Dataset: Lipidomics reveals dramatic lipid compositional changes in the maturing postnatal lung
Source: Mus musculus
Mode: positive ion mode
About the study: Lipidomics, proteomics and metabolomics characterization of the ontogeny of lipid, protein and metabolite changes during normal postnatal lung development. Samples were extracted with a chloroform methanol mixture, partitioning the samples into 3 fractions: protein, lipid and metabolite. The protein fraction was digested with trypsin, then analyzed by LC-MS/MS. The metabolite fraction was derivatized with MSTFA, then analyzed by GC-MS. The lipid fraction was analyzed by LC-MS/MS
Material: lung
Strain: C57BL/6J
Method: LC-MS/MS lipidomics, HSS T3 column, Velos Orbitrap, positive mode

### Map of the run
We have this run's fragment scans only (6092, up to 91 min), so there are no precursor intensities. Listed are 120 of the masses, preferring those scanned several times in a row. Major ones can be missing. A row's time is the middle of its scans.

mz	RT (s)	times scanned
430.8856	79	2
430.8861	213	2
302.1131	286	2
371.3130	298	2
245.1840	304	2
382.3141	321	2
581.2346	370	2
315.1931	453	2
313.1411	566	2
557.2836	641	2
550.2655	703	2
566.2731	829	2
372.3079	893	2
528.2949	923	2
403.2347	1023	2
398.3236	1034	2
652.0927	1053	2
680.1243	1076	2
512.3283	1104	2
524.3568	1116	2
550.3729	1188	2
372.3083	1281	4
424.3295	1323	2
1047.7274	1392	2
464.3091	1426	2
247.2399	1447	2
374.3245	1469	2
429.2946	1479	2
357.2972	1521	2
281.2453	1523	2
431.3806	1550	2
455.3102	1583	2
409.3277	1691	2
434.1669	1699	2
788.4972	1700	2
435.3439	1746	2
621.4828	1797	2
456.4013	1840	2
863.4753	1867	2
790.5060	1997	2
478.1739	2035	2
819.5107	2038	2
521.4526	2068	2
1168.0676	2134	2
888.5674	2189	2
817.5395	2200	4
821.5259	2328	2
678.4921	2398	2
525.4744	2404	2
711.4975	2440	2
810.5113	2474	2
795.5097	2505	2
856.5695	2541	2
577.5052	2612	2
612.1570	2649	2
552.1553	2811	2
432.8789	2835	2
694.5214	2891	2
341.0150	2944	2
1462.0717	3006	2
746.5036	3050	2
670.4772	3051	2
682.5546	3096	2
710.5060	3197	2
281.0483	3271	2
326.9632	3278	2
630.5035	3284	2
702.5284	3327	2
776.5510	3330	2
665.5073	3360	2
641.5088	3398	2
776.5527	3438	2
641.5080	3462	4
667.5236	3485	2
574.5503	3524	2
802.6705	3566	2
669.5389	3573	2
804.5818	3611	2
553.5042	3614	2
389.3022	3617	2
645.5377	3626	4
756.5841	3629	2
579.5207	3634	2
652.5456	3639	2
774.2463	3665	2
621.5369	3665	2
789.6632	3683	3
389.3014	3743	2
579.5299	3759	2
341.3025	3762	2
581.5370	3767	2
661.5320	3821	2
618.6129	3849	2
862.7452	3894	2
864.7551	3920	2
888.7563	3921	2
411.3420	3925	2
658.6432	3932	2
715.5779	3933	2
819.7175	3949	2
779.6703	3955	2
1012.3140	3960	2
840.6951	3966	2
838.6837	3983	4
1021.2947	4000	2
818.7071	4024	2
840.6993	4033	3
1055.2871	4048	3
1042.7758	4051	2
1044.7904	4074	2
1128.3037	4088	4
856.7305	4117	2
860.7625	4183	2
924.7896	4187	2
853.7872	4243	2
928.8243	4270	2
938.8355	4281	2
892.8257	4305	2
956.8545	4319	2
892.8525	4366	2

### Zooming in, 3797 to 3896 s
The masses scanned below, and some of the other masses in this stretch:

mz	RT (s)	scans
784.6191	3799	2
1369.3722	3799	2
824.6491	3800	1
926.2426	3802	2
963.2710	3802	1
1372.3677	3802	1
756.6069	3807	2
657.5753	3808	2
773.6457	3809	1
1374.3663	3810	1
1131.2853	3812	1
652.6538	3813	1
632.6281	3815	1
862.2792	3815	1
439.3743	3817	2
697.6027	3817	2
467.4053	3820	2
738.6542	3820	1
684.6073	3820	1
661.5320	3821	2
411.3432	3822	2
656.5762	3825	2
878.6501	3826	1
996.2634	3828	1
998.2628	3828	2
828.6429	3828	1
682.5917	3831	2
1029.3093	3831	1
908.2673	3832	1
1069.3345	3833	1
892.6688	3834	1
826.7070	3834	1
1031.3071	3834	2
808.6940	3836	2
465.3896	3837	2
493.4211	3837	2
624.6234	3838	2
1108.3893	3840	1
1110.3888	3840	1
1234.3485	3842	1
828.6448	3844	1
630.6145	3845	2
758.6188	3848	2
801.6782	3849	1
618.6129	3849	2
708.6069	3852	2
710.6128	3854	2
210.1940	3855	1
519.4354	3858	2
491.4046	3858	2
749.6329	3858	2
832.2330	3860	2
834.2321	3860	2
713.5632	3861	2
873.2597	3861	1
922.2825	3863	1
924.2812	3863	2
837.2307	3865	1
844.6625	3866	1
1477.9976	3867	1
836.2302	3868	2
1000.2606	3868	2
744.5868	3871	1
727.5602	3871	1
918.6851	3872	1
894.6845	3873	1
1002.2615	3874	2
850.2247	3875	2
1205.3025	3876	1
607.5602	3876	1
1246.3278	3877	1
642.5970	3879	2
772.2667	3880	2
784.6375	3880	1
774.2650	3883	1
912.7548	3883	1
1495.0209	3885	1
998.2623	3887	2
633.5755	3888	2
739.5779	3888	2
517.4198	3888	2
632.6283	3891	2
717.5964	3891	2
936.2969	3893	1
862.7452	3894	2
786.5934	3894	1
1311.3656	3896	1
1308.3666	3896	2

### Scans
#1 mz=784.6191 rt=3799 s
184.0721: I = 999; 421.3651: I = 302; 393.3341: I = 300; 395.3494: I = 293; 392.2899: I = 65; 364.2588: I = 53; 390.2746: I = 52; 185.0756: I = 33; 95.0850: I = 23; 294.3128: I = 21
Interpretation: The ion is C45H87NO7P+.
Peak assignments:
184.0721 C5H15NO4P+
364.2588 C18H39NO4P+
390.2746 C20H41NO4P+
392.2899 C20H43NO4P+
393.3341 C25H45O3+
395.3494 C25H47O3+
421.3651 C27H49O3+

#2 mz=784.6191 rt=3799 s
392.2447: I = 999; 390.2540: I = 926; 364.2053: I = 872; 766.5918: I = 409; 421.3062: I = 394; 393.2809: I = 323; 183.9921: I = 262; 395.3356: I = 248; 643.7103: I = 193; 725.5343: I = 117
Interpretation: [M+H]+ of PE O-40:3, C45H86NO7P. A better scan would help confirm this.
Peak assignments:
392.2447 C23H37O3P+•

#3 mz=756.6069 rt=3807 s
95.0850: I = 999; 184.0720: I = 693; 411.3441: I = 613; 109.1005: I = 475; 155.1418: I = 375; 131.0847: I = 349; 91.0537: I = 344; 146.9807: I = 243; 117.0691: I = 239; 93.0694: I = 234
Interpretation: Low-mass fragments fit 131.0847 C10H11+, 117.0691 C9H9+, 109.1005 C8H13+, 95.0850 C7H11+, 93.0694 C7H9+, 91.0537 C7H7+. Often a marker: 91.0537 (benzyl or tropylium); isomers are possible.

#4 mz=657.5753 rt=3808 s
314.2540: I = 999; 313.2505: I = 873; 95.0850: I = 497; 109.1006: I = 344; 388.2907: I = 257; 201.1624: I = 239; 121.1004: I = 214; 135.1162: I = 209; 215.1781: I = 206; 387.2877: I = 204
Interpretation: Ion formula probably C43H77O4+. Class: Glycerolipids.
Peak assignments:
95.0850 C7H11+
109.1006 C8H13+
121.1004 C9H13+
135.1162 C10H15+
201.1624 C15H21+
215.1781 C16H23+
313.2505 C22H33O+
387.2877 C25H39O3+

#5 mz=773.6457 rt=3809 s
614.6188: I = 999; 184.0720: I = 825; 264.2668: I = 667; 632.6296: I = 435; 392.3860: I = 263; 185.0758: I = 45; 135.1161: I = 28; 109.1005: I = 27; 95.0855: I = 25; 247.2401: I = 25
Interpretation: The ion is C44H90N2O6P+.
Peak assignments:
184.0720 C5H15NO4P+
264.2668 C18H34N+
392.3860 C26H50NO+
614.6188 C42H80NO+
632.6296 C42H82NO2+

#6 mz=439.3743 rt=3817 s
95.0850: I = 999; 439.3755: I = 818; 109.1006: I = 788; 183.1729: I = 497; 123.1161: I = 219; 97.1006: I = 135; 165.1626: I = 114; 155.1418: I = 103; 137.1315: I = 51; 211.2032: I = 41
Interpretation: Ion formula probably C27H51O4+. Class: Glycerolipids.
Peak assignments:
95.0850 C7H11+
97.1006 C7H13+
109.1006 C8H13+
123.1161 C9H15+
137.1315 C10H17+
155.1418 C10H19O+
165.1626 C12H21+
183.1729 C12H23O+
439.3755 C27H51O4+ precursor

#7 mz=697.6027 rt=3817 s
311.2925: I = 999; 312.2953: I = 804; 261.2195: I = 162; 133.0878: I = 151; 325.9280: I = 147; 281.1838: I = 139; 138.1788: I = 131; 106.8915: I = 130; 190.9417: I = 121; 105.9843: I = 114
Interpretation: Ion formula probably C41H81N2O6+. Another ion of the same compound would help confirm this.

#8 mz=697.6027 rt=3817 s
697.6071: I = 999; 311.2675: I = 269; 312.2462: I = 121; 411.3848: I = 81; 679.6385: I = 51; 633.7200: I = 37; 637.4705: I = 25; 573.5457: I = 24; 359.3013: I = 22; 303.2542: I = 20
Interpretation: Ion formula probably C41H81N2O6+. Another ion of the same compound would help confirm this.

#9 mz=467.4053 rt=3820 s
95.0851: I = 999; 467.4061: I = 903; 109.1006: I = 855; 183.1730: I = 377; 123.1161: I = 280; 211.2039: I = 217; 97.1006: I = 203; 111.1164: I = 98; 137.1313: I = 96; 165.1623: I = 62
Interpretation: Ion formula probably C29H55O4+.
Peak assignments:
95.0851 C7H11+
97.1006 C7H13+
109.1006 C8H13+
111.1164 C8H15+
123.1161 C9H15+
137.1313 C10H17+
165.1623 C12H21+
183.1730 C12H23O+
211.2039 C14H27O+
467.4061 C29H55O4+ precursor

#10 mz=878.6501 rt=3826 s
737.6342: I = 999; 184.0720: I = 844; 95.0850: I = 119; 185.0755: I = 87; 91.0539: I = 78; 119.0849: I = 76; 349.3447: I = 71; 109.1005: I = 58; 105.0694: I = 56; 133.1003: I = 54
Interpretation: Ion formula probably C51H91NO8P+. The selected precursor is its M+2 isotope peak.

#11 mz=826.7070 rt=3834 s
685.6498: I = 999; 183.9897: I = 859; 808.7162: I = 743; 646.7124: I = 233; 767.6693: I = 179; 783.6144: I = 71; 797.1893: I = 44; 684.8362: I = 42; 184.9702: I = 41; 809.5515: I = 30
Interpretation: Ion formula probably C49H96NO8+. Another ion of the same compound would help confirm this. Much of the strong signal is not assigned to this ion.

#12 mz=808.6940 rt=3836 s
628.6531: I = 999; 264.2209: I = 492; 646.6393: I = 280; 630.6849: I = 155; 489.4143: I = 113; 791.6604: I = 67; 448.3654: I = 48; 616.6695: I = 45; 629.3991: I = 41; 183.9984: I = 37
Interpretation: The ion is C49H94NO7+. A better scan would help confirm this.

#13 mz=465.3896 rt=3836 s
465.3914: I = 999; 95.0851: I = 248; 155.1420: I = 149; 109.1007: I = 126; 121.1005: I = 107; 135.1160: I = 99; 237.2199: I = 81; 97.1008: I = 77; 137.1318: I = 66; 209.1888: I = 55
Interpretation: The ion is C29H53O4+.
Peak assignments:
95.0851 C7H11+
97.1008 C7H13+
109.1007 C8H13+
121.1005 C9H13+
135.1160 C10H15+
137.1318 C10H17+
155.1420 C10H19O+
209.1888 C14H25O+
237.2199 C16H29O+
465.3914 C29H53O4+ precursor

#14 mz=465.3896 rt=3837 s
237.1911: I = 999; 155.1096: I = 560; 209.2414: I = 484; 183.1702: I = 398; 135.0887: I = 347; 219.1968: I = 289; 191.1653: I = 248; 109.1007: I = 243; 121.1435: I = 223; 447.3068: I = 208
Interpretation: The ion is C29H53O4+. A better scan would help confirm this. Much of the strong signal is not assigned to this ion.

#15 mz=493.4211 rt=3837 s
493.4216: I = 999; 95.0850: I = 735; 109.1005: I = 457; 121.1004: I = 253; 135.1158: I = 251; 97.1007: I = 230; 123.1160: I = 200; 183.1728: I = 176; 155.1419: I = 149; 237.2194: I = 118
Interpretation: The ion is C31H57O4+.
Peak assignments:
95.0850 C7H11+
97.1007 C7H13+
109.1005 C8H13+
121.1004 C9H13+
123.1160 C9H15+
135.1158 C10H15+
155.1419 C10H19O+
183.1728 C12H23O+
237.2194 C16H29O+
493.4216 C31H57O4+ precursor

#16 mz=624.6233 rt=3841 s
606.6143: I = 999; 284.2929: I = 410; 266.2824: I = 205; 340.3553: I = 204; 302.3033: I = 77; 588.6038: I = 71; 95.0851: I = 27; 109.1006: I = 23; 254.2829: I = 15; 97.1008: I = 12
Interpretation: Lipid Cer 40:0;O2 (C40H81NO3, [M+H]+), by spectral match.
Peak assignments:
95.0851 C7H11+
97.1008 C7H13+
109.1006 C8H13+
254.2829 C17H36N+
266.2824 C18H36N+
284.2929 C18H38NO+
302.3033 C18H40NO2+
340.3553 C22H46NO+
588.6038 C40H78NO+
606.6143 C40H80NO2+

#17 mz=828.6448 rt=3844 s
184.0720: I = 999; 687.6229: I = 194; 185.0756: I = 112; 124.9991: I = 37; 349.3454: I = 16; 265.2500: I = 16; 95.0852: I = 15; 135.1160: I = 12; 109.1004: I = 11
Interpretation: The ion is C47H91NO8P+.
Peak assignments:
184.0720 C5H15NO4P+
687.6229 C45H83O4+

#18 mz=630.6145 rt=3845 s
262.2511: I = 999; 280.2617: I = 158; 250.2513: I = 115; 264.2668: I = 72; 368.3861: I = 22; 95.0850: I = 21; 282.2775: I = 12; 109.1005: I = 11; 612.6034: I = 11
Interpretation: A weak lead: Cer 42:2;O2, C42H81NO3, [M+H-H2O]+.
Peak assignments:
250.2513 C17H32N+
262.2511 C18H32N+
264.2668 C18H34N+
280.2617 C18H34NO+

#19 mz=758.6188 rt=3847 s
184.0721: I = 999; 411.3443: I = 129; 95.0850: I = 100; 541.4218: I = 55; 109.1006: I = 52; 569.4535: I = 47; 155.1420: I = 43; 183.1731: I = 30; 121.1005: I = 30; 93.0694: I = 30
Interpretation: Low-mass fragments fit 109.1006 C8H13+, 95.0850 C7H11+.

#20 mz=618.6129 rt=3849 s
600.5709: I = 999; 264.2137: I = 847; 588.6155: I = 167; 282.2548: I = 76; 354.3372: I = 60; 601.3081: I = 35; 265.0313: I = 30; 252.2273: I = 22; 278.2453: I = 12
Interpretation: Ion formula probably C41H80NO2+. Much of the strong signal is not assigned to this ion.

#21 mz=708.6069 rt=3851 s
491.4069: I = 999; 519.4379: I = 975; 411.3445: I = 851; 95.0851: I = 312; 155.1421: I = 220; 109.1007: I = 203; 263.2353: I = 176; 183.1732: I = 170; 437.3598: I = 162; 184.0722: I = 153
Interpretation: [M+NH4]+ of TG 40:2, C43H78O6 (rule-based lipid annotation).
Peak assignments:
95.0851 C7H11+
109.1007 C8H13+
155.1421 C10H19O+
183.1732 C12H23O+
263.2353 C18H31O+
411.3445 C25H47O4+
437.3598 C27H49O4+
491.4069 C31H55O4+
519.4379 C33H59O4+

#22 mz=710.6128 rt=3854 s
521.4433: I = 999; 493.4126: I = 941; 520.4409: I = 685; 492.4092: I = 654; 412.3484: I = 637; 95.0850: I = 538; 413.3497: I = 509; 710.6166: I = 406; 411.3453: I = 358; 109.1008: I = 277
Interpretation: Low-mass fragments fit 109.1008 C8H13+, 95.0850 C7H11+.

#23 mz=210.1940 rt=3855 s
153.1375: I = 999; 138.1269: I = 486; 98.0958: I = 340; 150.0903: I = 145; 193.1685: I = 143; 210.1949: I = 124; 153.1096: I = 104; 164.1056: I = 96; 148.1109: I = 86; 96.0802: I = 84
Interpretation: Likely formula C12H23N3 ([M+H]+, ion C12H24N3+).
Peak assignments:
96.0802 C6H10N+
98.0958 C6H12N+
138.1269 C9H16N+
153.1375 C9H17N2+
193.1685 C12H21N2+
210.1949 C12H24N3+ precursor

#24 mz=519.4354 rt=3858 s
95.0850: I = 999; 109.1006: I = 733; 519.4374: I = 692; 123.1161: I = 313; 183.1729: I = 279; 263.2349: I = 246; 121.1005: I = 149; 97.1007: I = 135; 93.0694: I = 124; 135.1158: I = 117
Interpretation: Likely formula C33H60O5 ([M+H-H2O]+, ion C33H59O4+). Class: Glycerolipids.
Peak assignments:
93.0694 C7H9+
95.0850 C7H11+
97.1007 C7H13+
109.1006 C8H13+
121.1005 C9H13+
123.1161 C9H15+
135.1158 C10H15+
183.1729 C12H23O+
263.2349 C18H31O+
519.4374 C33H59O4+ precursor

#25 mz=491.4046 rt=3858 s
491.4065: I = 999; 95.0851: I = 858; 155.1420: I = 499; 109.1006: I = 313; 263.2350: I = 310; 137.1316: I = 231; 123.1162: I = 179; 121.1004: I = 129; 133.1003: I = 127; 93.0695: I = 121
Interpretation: The ion is C31H55O4+. Class: Glycerolipids.
Peak assignments:
93.0695 C7H9+
95.0851 C7H11+
109.1006 C8H13+
121.1004 C9H13+
123.1162 C9H15+
133.1003 C10H13+
137.1316 C10H17+
155.1420 C10H19O+
263.2350 C18H31O+
491.4065 C31H55O4+ precursor

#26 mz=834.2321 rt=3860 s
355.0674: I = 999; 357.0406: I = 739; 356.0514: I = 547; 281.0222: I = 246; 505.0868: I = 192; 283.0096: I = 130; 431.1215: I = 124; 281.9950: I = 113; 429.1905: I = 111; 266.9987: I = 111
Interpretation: Likely siloxane background ion. A better scan would help confirm this.

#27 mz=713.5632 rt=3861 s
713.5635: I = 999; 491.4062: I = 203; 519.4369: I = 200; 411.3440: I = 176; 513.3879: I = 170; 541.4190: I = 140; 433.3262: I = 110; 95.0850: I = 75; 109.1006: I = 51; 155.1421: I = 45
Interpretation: Ion formula probably C43H78NaO6+.
Peak assignments:
95.0850 C7H11+
109.1006 C8H13+
155.1421 C10H19O+
433.3262 C25H46NaO4+
513.3879 C31H54NaO4+
541.4190 C33H58NaO4+
713.5635 C43H78NaO6+ precursor

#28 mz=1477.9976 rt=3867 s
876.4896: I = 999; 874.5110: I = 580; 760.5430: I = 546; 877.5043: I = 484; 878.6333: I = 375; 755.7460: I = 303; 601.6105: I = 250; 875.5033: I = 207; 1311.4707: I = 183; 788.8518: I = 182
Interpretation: Ion formula probably C83H147O17P2+. Another ion of the same compound would help confirm this. Much of the strong signal is not assigned to this ion.

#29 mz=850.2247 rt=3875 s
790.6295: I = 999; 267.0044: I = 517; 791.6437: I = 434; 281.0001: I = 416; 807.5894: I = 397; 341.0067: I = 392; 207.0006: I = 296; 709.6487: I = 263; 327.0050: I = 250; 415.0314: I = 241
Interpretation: Likely siloxane background ion. A better scan would help confirm this.

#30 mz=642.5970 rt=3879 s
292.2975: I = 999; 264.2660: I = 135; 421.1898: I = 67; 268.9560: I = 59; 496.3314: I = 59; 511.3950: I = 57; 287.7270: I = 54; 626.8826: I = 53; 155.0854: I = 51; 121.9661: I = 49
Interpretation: The ion is C39H80NO5+.
Peak assignments:
155.0854 C12H11+
264.2660 C18H34N+
292.2975 C20H38N+

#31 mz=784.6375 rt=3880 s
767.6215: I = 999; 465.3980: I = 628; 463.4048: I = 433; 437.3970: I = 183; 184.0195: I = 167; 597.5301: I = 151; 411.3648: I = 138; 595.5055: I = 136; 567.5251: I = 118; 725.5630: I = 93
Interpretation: Ion formula probably C49H86NO6+. A better scan would help confirm this.

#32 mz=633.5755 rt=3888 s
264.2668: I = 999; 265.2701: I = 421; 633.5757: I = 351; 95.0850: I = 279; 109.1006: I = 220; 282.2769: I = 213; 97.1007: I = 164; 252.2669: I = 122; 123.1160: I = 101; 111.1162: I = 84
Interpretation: Low-mass fragments fit 123.1160 C9H15+, 111.1162 C8H15+, 109.1006 C8H13+, 97.1007 C7H13+, 95.0850 C7H11+.

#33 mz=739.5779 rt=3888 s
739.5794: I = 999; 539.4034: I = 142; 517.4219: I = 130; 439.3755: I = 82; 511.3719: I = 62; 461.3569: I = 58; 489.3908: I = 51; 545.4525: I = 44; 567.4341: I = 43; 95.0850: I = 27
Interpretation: Likely formula C45H80O6 ([M+Na]+, ion C45H80NaO6+).
Peak assignments:
95.0850 C7H11+
439.3755 C27H51O4+
461.3569 C27H50NaO4+
511.3719 C31H52NaO4+
539.4034 C33H56NaO4+
567.4341 C35H60NaO4+
739.5794 C45H80NaO6+ precursor

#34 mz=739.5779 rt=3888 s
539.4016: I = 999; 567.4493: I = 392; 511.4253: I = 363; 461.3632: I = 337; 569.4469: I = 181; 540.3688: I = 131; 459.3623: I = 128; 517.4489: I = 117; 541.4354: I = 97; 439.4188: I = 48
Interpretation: The ion is C45H80NaO6+. A better scan would help confirm this.

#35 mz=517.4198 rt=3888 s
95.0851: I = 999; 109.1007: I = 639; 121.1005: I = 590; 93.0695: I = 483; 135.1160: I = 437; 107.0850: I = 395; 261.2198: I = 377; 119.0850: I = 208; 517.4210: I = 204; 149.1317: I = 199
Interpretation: The ion is C33H57O4+.
Peak assignments:
93.0695 C7H9+
95.0851 C7H11+
107.0850 C8H11+
109.1007 C8H13+
119.0850 C9H11+
121.1005 C9H13+
135.1160 C10H15+
149.1317 C11H17+
261.2198 C18H29O+
517.4210 C33H57O4+ precursor

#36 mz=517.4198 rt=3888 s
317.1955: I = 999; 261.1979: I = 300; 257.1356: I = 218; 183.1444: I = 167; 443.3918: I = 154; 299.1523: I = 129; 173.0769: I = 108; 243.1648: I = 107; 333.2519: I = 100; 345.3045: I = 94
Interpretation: The ion is C33H57O4+. A better scan would help confirm this. Much of the strong signal is not assigned to this ion.

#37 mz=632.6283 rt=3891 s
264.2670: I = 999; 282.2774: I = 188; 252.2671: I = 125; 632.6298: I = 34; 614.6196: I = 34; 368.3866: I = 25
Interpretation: ceramide; Cer 18:1;O2/24:0; C42H83NO3; [M+H-H2O]+.
Peak assignments:
252.2671 C17H34N+
264.2670 C18H34N+
282.2774 C18H36NO+
632.6298 C42H82NO2+ precursor

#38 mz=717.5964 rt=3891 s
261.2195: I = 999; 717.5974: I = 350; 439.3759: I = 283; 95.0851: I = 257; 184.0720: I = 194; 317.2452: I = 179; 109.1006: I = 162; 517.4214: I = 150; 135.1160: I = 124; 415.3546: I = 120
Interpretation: Appears at about the same time as scan 33, and together they fit one molecule, C45H80O6, as [M+Na]+ there and [M+H]+ here. That would make the ion C45H81O6+.
Peak assignments:
95.0851 C7H11+
109.1006 C8H13+
135.1160 C10H15+
261.2195 C18H29O+
317.2452 C21H33O2+
415.3546 C28H47O2+
439.3759 C27H51O4+
517.4214 C33H57O4+
717.5974 C45H81O6+ precursor

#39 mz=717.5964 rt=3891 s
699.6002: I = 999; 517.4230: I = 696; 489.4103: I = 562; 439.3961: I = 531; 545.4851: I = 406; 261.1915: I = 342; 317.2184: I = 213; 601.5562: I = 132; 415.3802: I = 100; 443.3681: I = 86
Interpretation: Elutes with scan 33, and the two masses fit one molecule, C45H80O6, as [M+Na]+ there and [M+H]+ here. That would make the ion C45H81O6+.

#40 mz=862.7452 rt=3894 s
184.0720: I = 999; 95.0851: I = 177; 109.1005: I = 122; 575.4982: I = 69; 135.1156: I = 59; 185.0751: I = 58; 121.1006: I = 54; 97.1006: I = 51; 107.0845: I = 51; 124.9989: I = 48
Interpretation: Low-mass fragments fit 135.1156 C10H15+, 121.1006 C9H13+, 109.1005 C8H13+, 107.0845 C8H11+, 97.1006 C7H13+, 95.0851 C7H11+.

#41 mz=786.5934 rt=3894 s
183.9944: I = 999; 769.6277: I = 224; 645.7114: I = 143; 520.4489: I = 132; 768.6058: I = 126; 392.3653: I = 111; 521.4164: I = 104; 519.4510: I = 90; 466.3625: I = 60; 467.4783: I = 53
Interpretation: Ion formula probably C44H85NO8P+.
Peak assignments:
466.3625 C24H53NO5P+
467.4783 C31H63O2+
519.4510 C30H64O4P+
521.4164 C32H57O5+

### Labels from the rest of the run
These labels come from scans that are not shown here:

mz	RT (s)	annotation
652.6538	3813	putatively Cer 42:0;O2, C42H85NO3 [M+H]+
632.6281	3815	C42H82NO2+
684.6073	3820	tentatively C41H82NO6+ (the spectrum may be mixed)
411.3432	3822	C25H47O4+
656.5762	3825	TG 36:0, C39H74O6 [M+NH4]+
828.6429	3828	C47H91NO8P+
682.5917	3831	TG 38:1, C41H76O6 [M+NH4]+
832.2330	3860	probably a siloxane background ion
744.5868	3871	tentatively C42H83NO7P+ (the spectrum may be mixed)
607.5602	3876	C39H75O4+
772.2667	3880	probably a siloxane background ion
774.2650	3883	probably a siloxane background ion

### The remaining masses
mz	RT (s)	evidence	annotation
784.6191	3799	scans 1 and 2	likely PE O-40:3, C45H86NO7P [M+H]+
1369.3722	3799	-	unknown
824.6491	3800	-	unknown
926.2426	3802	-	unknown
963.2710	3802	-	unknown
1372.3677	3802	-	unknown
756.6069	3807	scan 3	unknown
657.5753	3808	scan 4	tentatively C43H77O4+
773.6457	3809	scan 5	C44H90N2O6P+
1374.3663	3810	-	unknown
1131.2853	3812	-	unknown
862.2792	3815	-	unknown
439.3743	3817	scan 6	tentatively C27H51O4+
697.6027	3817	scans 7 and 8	tentatively C41H81N2O6+
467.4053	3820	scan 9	tentatively C29H55O4+
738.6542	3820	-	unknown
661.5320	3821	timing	probably [M+Na]+ of the molecule that gives 656.5762 (TG 36:0)
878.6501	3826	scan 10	perhaps an isotope peak of C51H91NO8P+
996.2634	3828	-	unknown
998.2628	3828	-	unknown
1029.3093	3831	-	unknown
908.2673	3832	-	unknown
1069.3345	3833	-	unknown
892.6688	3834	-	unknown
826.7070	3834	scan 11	tentatively C49H96NO8+ (the spectrum may be mixed)
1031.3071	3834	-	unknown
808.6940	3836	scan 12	probably C49H94NO7+
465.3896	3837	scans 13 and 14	C29H53O4+
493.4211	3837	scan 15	C31H57O4+
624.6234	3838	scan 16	putatively Cer 40:0;O2, C40H81NO3 [M+H]+
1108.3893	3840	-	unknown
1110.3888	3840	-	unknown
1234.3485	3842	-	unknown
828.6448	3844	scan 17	C47H91NO8P+
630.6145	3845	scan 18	tentatively Cer 42:2;O2, C42H81NO3 [M+H-H2O]+
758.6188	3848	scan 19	unknown
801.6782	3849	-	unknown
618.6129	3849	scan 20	tentatively C41H80NO2+ (the spectrum may be mixed)
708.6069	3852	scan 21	TG 40:2, C43H78O6 [M+NH4]+
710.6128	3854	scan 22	unknown
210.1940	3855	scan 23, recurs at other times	probably C12H23N3 [M+H]+ (perhaps background, or a peak's tail)
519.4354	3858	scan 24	probably C33H60O5 [M+H-H2O]+
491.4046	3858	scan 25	C31H55O4+
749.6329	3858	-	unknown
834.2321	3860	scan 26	probably a siloxane background ion
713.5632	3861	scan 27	tentatively C43H78NaO6+
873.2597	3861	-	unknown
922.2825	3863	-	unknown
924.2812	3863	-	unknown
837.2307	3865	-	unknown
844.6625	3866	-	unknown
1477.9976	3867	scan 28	tentatively C83H147O17P2+ (the spectrum may be mixed)
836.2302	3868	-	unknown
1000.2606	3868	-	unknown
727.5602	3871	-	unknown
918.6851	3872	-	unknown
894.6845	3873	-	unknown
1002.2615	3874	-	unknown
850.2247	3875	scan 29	probably a siloxane background ion
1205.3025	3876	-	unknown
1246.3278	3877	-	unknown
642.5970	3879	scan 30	C39H80NO5+
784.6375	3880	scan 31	tentatively C49H86NO6+
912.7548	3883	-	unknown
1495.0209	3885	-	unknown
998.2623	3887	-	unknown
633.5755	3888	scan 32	unknown
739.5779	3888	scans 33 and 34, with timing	probably [M+Na]+ of the molecule that gives 717.5964 (C45H80O6)
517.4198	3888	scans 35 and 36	C33H57O4+
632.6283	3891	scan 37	Cer 18:1;O2/24:0, C42H83NO3 [M+H-H2O]+
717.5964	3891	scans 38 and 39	probably C45H80O6 [M+H]+
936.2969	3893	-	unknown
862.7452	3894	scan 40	unknown
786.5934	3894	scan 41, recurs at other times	tentatively C44H85NO8P+ (perhaps background, or a peak's tail)
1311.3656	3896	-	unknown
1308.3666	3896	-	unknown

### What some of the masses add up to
- At 3825 s, 2 masses probably come from one molecule, TG 36:0 (C39H74O6): 656.5762 [M+NH4]+ and 661.5320 [M+Na]+.
- At 3891 s, 2 masses probably come from one molecule, C45H80O6: 717.5964 [M+H]+ and 739.5779 [M+Na]+.